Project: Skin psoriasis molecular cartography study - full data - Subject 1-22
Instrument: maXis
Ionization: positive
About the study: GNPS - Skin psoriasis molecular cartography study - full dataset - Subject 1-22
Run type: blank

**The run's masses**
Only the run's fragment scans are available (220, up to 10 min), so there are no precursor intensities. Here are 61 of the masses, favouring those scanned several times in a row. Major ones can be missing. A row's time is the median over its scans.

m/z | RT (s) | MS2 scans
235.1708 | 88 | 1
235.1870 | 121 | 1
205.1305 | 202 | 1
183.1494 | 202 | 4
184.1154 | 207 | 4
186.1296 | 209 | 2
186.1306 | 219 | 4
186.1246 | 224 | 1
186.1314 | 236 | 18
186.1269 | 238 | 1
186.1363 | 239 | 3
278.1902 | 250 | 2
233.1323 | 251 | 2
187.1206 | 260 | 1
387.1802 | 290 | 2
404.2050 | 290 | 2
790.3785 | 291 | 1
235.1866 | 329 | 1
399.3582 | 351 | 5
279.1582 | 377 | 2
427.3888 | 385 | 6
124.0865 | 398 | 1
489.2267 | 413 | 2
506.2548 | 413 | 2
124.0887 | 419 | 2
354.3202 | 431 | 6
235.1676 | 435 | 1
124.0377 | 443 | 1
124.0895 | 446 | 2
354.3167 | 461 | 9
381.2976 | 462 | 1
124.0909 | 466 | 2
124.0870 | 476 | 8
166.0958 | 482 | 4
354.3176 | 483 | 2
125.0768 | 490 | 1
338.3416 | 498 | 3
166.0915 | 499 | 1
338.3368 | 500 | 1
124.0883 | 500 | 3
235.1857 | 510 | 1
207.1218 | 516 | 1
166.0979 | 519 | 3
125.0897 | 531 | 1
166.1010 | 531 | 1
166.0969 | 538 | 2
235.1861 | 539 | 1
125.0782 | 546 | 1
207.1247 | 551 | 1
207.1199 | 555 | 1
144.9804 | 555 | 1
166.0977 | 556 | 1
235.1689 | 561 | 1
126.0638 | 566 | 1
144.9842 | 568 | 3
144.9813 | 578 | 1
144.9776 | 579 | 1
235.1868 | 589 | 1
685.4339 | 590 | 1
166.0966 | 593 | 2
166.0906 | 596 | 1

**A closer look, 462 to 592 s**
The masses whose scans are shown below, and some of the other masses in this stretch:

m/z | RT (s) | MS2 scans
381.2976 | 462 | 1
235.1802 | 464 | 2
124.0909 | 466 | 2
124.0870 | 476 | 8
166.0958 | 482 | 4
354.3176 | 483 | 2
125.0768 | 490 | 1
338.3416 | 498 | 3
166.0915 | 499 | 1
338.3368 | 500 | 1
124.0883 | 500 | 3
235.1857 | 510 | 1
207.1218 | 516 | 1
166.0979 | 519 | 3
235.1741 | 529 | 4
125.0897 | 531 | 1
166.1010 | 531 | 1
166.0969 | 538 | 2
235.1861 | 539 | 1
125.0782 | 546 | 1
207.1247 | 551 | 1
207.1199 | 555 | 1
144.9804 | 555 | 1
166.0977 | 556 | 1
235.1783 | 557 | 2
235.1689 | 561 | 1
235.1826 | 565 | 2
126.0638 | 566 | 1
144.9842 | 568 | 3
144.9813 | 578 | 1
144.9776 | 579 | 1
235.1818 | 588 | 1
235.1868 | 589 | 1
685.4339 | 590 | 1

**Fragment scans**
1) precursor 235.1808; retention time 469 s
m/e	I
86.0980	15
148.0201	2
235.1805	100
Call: Ion formula probably C14H23N2O+. This scan alone may not settle the call.

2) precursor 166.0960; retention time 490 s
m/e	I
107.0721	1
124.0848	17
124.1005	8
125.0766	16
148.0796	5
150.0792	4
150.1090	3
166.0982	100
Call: C8H12N3O+; most likely C8H11N3O as [M+H]+. No structure assigned.

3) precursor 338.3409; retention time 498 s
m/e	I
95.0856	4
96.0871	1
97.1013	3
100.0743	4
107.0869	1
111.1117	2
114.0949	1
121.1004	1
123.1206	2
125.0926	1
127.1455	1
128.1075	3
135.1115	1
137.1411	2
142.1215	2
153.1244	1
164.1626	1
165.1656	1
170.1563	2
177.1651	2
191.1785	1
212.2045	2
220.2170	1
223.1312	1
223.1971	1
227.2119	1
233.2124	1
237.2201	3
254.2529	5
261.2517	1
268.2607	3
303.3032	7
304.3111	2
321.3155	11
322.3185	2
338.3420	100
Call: Probably FA 22:1 amide, C22H43NO, as [M+H]+. Confidence 0.89.
Assigned peaks:
- 95.0856 C7H11+
- 97.1013 C7H13+
- 121.1004 C9H13+
- 128.1075 C7H14NO+
- 142.1215 C8H16NO+
- 237.2201 C16H29O+
- 303.3032 C22H39+ (H2O + NH3 lost)
- 321.3155 C22H41O+ (NH3 lost)
- 338.3420 precursor

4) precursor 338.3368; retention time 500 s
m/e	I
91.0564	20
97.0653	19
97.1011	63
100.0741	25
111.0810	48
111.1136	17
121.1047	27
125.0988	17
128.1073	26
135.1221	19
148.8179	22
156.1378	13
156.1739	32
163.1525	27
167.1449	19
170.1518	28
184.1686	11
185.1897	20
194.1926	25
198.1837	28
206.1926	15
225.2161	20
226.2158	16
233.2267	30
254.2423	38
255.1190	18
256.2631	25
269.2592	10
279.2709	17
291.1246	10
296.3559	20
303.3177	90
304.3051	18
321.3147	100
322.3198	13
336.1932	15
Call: Low-mass fragments fit 111.0810 C7H11O+, 97.1011 C7H13+, 97.0653 C6H9O+. No formula scored well. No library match.

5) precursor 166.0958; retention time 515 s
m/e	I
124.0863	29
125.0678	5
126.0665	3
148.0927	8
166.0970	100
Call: Ion formula probably C8H12N3O+. Confidence 0.68. Class: Organonitrogen compounds.
Assigned peaks:
- 124.0863 C6H10N3+ (C2H2O lost)
- 126.0665 C5H8N3O+ (C3H4 lost)
- 166.0970 precursor

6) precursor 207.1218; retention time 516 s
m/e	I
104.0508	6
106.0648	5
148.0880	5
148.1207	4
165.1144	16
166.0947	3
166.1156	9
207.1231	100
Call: Ion formula probably C8H16N4NaO+. This ion alone may not settle the call. Confidence 0.79.
Assigned peaks:
- 106.0648 C7H8N+
- 148.0880 C8H10N3+
- 165.1144 C8H13N4+
- 166.0947 C6H13N3NaO+ (C2H3N lost)
- 207.1231 precursor

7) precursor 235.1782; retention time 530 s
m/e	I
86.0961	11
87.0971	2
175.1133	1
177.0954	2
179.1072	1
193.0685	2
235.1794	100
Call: C14H23N2O+; most likely C14H22N2O as [M+H]+. No structure assigned. Confidence 0.85.
Assigned peaks:
- 86.0961 C5H12N+
- 235.1794 precursor

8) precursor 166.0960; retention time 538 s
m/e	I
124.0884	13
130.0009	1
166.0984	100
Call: Ion formula probably C8H12N3O+. This scan alone may not settle the call.

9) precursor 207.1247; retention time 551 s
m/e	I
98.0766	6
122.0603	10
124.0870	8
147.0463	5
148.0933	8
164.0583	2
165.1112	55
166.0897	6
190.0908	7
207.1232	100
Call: Composition C10H15N4O+; not identified further. This scan alone may not settle the call.

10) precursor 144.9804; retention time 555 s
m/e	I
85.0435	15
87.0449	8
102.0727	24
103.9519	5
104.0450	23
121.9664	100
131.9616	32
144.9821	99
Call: Ion formula probably C2H7ClO3P+. This scan alone may not settle the call. Much of the strong signal is not assigned to this ion.

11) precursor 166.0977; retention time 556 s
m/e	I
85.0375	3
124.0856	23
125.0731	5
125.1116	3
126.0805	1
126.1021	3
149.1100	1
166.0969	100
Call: C8H12N3O+; most likely C8H11N3O as [M+H]+. No structure assigned. This scan alone may not settle the call. Confidence 0.73.
Structure candidates for C8H11N3O [M+H]+, most likely first:
- N-(2,5-dimethylpyrimidin-4-yl)acetamide, CC(=O)Nc1nc(C)ncc1C (in silico) 0.06
- CC(=O)Nc1cnc(C)nc1C (in silico) 0.03
- CC(=O)Nc1nc(C)cnc1C (in silico) 0.03
- not listed 0.88
Assigned peaks:
- 124.0856 C6H10N3+ (C2H2O lost)
- 166.0969 precursor

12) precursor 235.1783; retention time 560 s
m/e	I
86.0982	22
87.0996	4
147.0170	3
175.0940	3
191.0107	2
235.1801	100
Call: Ion formula probably C14H23N2O+. This scan alone may not settle the call.

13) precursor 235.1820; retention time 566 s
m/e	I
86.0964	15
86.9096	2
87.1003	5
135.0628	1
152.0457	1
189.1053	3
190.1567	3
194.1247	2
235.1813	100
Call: Composition C14H23N2O+; not identified further. This scan alone may not settle the call.

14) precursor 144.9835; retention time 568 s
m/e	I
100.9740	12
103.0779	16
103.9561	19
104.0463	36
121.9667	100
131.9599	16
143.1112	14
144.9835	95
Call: Ion formula probably C5H2N2NaS+. This scan alone may not settle the call. Much of the strong signal is not assigned to this ion.

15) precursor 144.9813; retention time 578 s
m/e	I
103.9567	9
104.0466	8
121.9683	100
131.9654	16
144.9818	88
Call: Reads as inorganic or metal-containing ion. Confidence 0.80.

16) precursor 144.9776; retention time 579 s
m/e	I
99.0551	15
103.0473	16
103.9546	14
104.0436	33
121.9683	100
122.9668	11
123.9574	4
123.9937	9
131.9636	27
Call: Reads as inorganic or metal-containing ion. Confidence 0.80.

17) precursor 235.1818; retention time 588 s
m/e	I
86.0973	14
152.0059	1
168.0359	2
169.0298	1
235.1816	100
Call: Ion formula probably C14H23N2O+. Confidence 0.52.
Assigned peaks:
- 86.0973 C5H12N+
- 235.1816 precursor

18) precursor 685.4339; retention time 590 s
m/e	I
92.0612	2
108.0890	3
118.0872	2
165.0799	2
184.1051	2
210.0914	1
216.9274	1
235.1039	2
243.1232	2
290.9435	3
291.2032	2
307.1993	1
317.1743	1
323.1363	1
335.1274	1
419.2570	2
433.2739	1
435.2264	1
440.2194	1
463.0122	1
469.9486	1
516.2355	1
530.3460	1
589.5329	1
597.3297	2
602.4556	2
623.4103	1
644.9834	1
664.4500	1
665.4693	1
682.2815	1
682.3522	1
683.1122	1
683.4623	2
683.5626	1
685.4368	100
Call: Composition C42H63NaO4P+; not identified further. This ion alone may not settle the call.

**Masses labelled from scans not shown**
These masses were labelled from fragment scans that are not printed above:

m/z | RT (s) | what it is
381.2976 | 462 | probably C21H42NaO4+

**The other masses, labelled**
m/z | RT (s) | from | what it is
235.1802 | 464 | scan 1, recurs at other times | tentatively C14H23N2O+ (perhaps background, or a peak's tail)
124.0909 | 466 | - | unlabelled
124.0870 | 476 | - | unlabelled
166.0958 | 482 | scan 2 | probably C8H11N3O [M+H]+
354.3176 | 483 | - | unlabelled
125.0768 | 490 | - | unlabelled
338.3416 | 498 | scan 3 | likely FA 22:1 amide, C22H43NO [M+H]+, usually a lab contaminant
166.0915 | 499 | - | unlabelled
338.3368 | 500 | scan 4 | unlabelled
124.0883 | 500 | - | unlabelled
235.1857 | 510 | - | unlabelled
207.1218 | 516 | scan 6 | tentatively C8H16N4NaO+
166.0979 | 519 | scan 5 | tentatively C8H12N3O+
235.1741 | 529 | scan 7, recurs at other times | probably C14H22N2O [M+H]+ (perhaps background, or a peak's tail)
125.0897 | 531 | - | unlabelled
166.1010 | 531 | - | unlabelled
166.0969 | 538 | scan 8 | tentatively C8H12N3O+
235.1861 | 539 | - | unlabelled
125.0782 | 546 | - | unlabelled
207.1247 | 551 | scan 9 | probably C10H15N4O+
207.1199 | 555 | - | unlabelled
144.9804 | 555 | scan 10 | tentatively C2H7ClO3P+ (the spectrum may be mixed)
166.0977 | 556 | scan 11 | probably C8H11N3O [M+H]+
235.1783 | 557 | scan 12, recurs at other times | tentatively C14H23N2O+ (perhaps background, or a peak's tail)
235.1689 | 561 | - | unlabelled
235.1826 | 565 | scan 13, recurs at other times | probably C14H23N2O+ (perhaps background, or a peak's tail)
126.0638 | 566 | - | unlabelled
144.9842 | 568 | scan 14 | tentatively C5H2N2NaS+ (the spectrum may be mixed)
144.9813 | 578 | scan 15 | probably an inorganic or metal-containing ion
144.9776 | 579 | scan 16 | probably an inorganic or metal-containing ion
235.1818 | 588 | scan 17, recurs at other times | tentatively C14H23N2O+ (perhaps background, or a peak's tail)
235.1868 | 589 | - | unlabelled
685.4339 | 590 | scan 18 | probably C42H63NaO4P+